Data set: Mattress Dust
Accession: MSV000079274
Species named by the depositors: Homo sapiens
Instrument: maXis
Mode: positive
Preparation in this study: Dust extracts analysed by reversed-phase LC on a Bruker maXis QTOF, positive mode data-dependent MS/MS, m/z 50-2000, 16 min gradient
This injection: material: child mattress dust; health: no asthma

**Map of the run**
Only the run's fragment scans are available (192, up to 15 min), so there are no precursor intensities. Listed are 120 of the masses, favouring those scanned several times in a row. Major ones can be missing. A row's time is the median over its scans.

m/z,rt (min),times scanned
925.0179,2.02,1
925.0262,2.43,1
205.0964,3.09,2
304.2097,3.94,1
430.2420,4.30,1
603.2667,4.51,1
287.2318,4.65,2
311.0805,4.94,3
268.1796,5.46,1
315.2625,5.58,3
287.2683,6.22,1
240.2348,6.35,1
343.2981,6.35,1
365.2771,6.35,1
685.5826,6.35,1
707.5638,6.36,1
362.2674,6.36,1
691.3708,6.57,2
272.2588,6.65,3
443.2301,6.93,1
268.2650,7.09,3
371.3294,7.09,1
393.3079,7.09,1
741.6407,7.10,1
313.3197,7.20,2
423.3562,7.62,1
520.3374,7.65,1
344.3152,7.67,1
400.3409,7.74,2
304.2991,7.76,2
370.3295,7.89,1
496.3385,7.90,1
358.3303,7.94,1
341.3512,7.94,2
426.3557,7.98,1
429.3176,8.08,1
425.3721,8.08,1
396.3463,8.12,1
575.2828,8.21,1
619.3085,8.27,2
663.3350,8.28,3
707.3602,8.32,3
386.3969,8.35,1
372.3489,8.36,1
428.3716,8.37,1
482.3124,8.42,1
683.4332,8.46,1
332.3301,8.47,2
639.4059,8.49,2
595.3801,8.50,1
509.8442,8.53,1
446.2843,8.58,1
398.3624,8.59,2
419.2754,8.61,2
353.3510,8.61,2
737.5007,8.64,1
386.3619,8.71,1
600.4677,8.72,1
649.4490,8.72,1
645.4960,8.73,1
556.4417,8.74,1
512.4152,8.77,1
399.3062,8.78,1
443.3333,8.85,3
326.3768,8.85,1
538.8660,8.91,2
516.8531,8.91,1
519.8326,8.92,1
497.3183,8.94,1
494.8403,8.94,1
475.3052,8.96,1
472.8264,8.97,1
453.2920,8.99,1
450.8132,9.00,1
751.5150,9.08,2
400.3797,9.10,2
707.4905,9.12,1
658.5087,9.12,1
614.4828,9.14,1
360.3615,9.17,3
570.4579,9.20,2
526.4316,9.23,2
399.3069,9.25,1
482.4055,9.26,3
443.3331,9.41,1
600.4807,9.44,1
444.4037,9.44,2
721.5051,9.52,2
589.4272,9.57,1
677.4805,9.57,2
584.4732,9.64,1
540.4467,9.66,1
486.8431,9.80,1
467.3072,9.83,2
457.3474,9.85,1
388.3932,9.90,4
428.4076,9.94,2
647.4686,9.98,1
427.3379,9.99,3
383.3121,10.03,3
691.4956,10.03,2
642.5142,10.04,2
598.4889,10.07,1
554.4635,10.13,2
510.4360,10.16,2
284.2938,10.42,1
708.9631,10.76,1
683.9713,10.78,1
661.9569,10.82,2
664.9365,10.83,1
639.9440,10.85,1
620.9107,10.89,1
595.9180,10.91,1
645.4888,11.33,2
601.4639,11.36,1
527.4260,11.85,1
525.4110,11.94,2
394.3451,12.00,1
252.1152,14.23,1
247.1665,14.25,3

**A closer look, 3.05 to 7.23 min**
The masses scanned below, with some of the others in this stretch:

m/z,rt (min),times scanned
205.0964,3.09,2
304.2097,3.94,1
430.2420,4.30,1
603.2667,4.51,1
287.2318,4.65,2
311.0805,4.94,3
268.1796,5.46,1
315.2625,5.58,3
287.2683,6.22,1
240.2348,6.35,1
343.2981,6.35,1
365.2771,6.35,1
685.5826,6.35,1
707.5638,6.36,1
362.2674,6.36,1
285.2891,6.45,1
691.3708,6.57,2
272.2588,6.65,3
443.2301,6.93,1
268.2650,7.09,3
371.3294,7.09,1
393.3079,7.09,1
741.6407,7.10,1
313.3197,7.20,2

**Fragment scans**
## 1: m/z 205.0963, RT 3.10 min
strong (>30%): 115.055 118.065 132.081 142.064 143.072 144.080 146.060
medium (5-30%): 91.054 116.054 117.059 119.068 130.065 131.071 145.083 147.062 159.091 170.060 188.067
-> Neutral formula C11H12N2O2 ([M+H]+); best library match Tryptophan, SMILES NC(Cc1c[nH]c2ccccc12)C(=O)O.
Peaks: 91.054: C7H7+ | 115.055: C9H7+ | 118.065: C8H8N+ | 130.065: C9H8N+ indolylmethyl (quinolinium) | 132.081: C9H10N+ | 142.064: C10H8N+ | 144.080: C10H10N+ | 146.060: C9H8NO+ | 159.091: C10H11N2+ tryptophan immonium | 170.060: C11H8NO+

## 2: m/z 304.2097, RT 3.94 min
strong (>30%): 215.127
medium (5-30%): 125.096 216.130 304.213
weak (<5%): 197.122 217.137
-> Ion C15H30NO5+, likely [M]+ of C15H30NO5; structure open. Confidence 0.79.
Ranked candidates for C15H30NO5 [M]+: 18% C[N+](C)(CCO)CCOC(=O)CCCCCCCC(=O)O (in silico) | 82% not listed
Peaks: 125.096: C8H13O+ | 215.127: C11H19O4+ | 304.213: C15H30NO5+ precursor

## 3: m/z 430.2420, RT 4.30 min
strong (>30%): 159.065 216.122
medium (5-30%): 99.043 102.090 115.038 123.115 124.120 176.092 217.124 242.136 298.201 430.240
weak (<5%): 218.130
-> [M+H]+ of C21H35NO8, probably COC(=O)CCC(=O)OCCN1C(C)(C)CC(OC(=O)CCC(=O)OC)CC1(C)C. Confidence 0.78.
Ranked candidates for C21H35NO8 [M+H]+: 78% COC(=O)CCC(=O)OCCN1C(C)(C)CC(OC(=O)CCC(=O)OC)CC1(C)C | 22% not listed
Peaks: 99.043: C5H7O2+ | 102.090: C5H12NO+ | 115.038: C5H7O3+ | 123.115: C9H15+ | 159.065: C7H11O4+ | 176.092: C7H14NO4+ | 216.122: C10H18NO4+ | 242.136: C12H20NO4+ | 298.201: C16H28NO4+ | 430.240: C21H36NO8+ precursor

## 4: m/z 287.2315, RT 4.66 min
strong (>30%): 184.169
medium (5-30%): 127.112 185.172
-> [M+H]+ of C15H30N2O3, probably carboxymethyl-dimethyl-[3-(octanoylamino)propyl]azanium, CCCCCCCC(=O)NCCC[N+](C)(C)CC(=O)[O-]. Confidence 0.82.
Ranked candidates for C15H30N2O3 [M+H]+: 82% carboxymethyl-dimethyl-[3-(octanoylamino)propyl]azanium, CCCCCCCC(=O)NCCC[N+](C)(C)CC(=O)[O-] | 18% not listed
Peaks: 127.112: C8H15O+ | 184.169: C11H22NO+

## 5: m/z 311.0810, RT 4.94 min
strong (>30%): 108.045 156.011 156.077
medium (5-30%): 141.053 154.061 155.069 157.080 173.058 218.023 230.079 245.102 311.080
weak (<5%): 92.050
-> [M+H]+ of C12H14N4O4S, probably Sulfadimethoxine, COc1cc(NS(=O)(=O)c2ccc(N)cc2)nc(OC)n1. Confidence 0.78.
Ranked candidates for C12H14N4O4S [M+H]+: 78% Sulfadimethoxine, COc1cc(NS(=O)(=O)c2ccc(N)cc2)nc(OC)n1 | 9% sulphamoprine, COc1cc(OC)nc(NS(=O)(=O)c2ccc(N)cc2)n1 | 5% Sulfadoxine, COc1ncnc(NS(=O)(=O)c2ccc(N)cc2)c1OC | 8% not listed
Peaks: 92.050: C6H6N+ | 108.045: C6H6NO+ | 154.061: C6H8N3O2+ | 156.011: C6H6NO2S+ | 156.077: C6H10N3O2+ | 218.023: C6H8N3O4S+ | 245.102: C12H13N4O2+ | 311.080: C12H15N4O4S+ precursor

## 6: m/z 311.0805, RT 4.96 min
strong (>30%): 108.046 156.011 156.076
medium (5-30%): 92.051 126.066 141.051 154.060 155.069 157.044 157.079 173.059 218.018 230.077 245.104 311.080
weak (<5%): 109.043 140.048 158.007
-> Putatively Sulfadimethoxine (C12H14N4O4S, [M+H]+): n1c(NS(=O)(=O)c2ccc(N)cc2)cc(OC)nc1OC Alternative with the same formula: Sulfadoxine (COc1ncnc(NS(=O)(=O)c2ccc(N)cc2)c1OC).
Peaks: 92.051: C6H6N+ | 108.046: C6H6NO+ | 126.066: C5H8N3O+ | 154.060: C6H8N3O2+ | 155.069: C8H11O3+ | 156.011: C6H6NO2S+ | 156.076: C6H10N3O2+ | 245.104: C12H13N4O2+ | 311.080: C12H15N4O4S+ precursor

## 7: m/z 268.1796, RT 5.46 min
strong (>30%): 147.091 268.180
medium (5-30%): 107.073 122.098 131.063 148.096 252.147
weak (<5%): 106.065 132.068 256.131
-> [M+H]+ of C17H21N3, probably Auramine, CN(C)c1ccc(C(N)=C2C=CC(=[N+](C)C)C=C2)cc1. Confidence 0.71.
Ranked candidates: 71% Auramine, CN(C)c1ccc(C(N)=C2C=CC(=[N+](C)C)C=C2)cc1 as [M+H]+ | 21% CNc1ccc(C(=N)c2ccc(NC)c(C)c2)cc1C as [M+H]+ | 8% not listed
Peaks: 106.065: C7H8N+ | 122.098: C8H12N+ | 147.091: C9H11N2+ | 252.147: C16H18N3+ | 268.180: C17H22N3+ precursor

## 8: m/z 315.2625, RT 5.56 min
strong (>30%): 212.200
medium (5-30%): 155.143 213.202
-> [M+H]+ of C17H34N2O3; best candidate, uncertain: 2-[3-(decanoylamino)propyl-dimethylazaniumyl]acetate, CCCCCCCCCC(=O)NCCC[N+](C)(C)CC(=O)[O-]. Confidence 0.54.
Ranked candidates for C17H34N2O3 [M+H]+: 54% 2-[3-(decanoylamino)propyl-dimethylazaniumyl]acetate, CCCCCCCCCC(=O)NCCC[N+](C)(C)CC(=O)[O-] | 46% not listed
Peaks: 155.143: C10H19O+ | 212.200: C13H26NO+

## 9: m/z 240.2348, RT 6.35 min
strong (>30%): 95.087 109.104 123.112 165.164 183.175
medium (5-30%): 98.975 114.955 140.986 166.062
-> Tentative composition C15H30NO+. A better scan would help confirm this. Confidence 0.84.
Peaks: 95.087: C7H11+ | 165.164: C12H21+ | 183.175: C12H23O+

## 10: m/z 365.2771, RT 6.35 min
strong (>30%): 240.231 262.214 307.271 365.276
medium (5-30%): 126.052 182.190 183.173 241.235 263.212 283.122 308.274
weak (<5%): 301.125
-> [M+Na]+ of C19H38N2O3: Lauramidopropyl betaine, CCCCCCCCCCCC(=O)NCCC[N+](C)(C)CC(=O)[O-], or an isomer much like it. Confidence 0.97.
Peaks: 126.052: C4H9NNaO2+ | 182.190: C12H24N+ | 183.173: C12H23O+ | 240.231: C15H30NO+ | 365.276: C19H38N2NaO3+ precursor

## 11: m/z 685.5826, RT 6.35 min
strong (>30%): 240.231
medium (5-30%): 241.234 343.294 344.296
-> Elutes with scan 10, and together they fit one molecule, C19H38N2O3, as [M+Na]+ there and [2M+H]+ here. That would make the ion C38H77N4O6+.
Peaks: 240.231: C15H30NO+ | 343.294: C19H39N2O3+

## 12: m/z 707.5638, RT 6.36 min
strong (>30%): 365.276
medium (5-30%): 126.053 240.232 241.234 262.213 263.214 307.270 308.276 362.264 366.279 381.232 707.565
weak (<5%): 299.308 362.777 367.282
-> Appears at about the same time as scan 10, and the two masses fit one molecule, C19H38N2O3, as [M+Na]+ there and [2M+Na]+ here. So this ion is probably C38H76N4NaO6+.
Peaks: 240.232: C15H30NO+ | 299.308: C18H39N2O+ | 707.565: C38H76N4NaO6+ precursor

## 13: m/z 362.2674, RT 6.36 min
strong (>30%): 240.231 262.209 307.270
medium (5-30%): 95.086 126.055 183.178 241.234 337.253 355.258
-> Tentative composition C20H37NNaO3+. Another ion of the same compound would help confirm this. Confidence 0.88.
Peaks: 95.086: C7H11+ | 126.055: C6H8NO2+ | 240.231: C15H30NO+

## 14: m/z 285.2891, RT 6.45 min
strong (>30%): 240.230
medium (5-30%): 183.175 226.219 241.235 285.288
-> Likely N-[3-(Dimethylamino)propyl]dodecanamide, CCCCCCCCCCCC(=O)NCCCN(C)C or a close isomer (C17H36N2O, [M+H]+). Confidence 0.90.
Peaks: 183.175: C12H23O+ | 240.230: C15H30NO+ | 285.288: C17H37N2O+ precursor

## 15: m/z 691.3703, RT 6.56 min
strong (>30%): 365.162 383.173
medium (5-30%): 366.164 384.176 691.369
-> Ranked ion formulas (unconfirmed): C37H55O12+ 0.14.

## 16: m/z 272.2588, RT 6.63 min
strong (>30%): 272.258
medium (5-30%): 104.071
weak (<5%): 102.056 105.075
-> Composition C16H34NO2+; not identified further. Confidence 1.00.
Peaks: 102.056: C4H8NO2+ | 104.071: C4H10NO2+ | 272.258: C16H34NO2+ precursor

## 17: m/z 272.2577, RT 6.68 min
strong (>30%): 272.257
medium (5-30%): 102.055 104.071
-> Composition C16H34NO2+; not identified further. Confidence 1.00.
Peaks: 102.055: C4H8NO2+ | 104.071: C4H10NO2+ | 272.257: C16H34NO2+ precursor

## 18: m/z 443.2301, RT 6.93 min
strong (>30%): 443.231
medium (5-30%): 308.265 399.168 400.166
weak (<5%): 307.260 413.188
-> Composition C28H31N2O3+; not identified further. Confidence 0.93.
Peaks: 399.168: C25H23N2O3+ | 413.188: C26H25N2O3+ | 443.231: C28H31N2O3+ precursor

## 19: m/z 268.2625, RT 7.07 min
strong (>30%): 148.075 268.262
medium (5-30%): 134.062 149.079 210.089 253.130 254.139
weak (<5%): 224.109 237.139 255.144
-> Tentative composition C17H34NO+. A better scan would help confirm this. Much of the strong signal is not assigned to this ion.

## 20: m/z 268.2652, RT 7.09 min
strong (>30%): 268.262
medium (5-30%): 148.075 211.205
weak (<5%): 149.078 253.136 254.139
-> Tentative composition C17H34NO+. A better scan would help confirm this.

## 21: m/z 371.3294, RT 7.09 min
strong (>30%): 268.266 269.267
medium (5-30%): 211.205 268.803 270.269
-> Tentative composition C21H43N2O3+. Confidence 0.77.
Peaks: 211.205: C14H27O+ | 268.266: C17H34NO+

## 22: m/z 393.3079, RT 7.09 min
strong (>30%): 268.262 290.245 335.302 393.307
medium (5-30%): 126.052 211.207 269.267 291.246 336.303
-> Likely Myristamidopropyl betaine, CCCCCCCCCCCCCC(=O)NCCC[N+](C)(C)CC(=O)[O-] or a close isomer (C21H42N2O3, [M+Na]+). Confidence 0.72.
Peaks: 126.052: C4H9NNaO2+ | 211.207: C14H27O+ | 268.262: C17H34NO+ | 393.307: C21H42N2NaO3+ precursor

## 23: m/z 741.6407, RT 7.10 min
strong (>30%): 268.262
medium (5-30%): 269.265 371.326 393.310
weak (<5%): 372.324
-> Tentative composition C42H85N4O6+. Confidence 0.81.
Peaks: 268.262: C17H34NO+

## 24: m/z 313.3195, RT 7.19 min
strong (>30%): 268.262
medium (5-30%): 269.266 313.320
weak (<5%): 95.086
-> Likely N-[3-(dimethylamino)propyl]tetradecanamide, CCCCCCCCCCCCCC(=O)NCCCN(C)C or a close isomer (C19H40N2O, [M+H]+). Confidence 0.81.
Peaks: 95.086: C7H11+ | 268.262: C17H34NO+ | 313.320: C19H41N2O+ precursor

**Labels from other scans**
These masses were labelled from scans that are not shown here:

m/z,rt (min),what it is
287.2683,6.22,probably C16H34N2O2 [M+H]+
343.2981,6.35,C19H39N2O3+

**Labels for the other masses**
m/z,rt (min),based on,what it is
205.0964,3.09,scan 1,"putatively Tryptophan, C11H12N2O2 [M+H]+"
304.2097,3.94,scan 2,probably C15H30NO5 [M]+
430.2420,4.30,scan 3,"likely COC(=O)CCC(=O)OCCN1C(C)(C)CC(OC(=O)CCC(=O)OC)CC1(C)C, C21H35NO8 [M+H]+, usually a lab contaminant"
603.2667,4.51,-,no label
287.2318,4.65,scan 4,"likely carboxymethyl-dimethyl-[3-(octanoylamino)propyl]azanium, C15H30N2O3 [M+H]+, usually a lab contaminant"
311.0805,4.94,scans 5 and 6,"likely Sulfadimethoxine, C12H14N4O4S [M+H]+, often an added standard"
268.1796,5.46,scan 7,"likely Auramine, C17H21N3 [M+H]+, usually a lab contaminant"
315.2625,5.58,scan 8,"tentatively 2-[3-(decanoylamino)propyl-dimethylazaniumyl]acetate, C17H34N2O3 [M+H]+, usually a lab contaminant"
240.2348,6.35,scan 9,tentatively C15H30NO+
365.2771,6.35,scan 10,"Lauramidopropyl betaine or an isomer, C19H38N2O3 [M+Na]+, usually a lab contaminant"
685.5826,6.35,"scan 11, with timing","probably [2M+H]+ of the molecule that gives 365.2771 (Lauramidopropyl betaine or an isomer), usually a lab contaminant"
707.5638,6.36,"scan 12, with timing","probably [2M+Na]+ of the molecule that gives 365.2771 (Lauramidopropyl betaine or an isomer), usually a lab contaminant"
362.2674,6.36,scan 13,tentatively C20H37NNaO3+
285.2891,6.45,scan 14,"likely N-[3-(Dimethylamino)propyl]dodecanamide or an isomer, C17H36N2O [M+H]+, usually a lab contaminant"
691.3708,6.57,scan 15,no label
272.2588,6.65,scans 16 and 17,C16H34NO2+
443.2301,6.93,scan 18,C28H31N2O3+
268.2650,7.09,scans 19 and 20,tentatively C17H34NO+ (the spectrum may be mixed)
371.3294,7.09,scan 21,tentatively C21H43N2O3+
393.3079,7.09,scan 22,"likely Myristamidopropyl betaine or an isomer, C21H42N2O3 [M+Na]+, usually a lab contaminant"
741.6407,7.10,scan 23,tentatively C42H85N4O6+
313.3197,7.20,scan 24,"likely N-[3-(dimethylamino)propyl]tetradecanamide or an isomer, C19H40N2O [M+H]+, usually a lab contaminant"

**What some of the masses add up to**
- At 6.35 min, 3 masses probably come from one molecule, Lauramidopropyl betaine or an isomer (C19H38N2O3), usually a lab contaminant: 365.2771 [M+Na]+, 685.5826 [2M+H]+ and 707.5638 [2M+Na]+.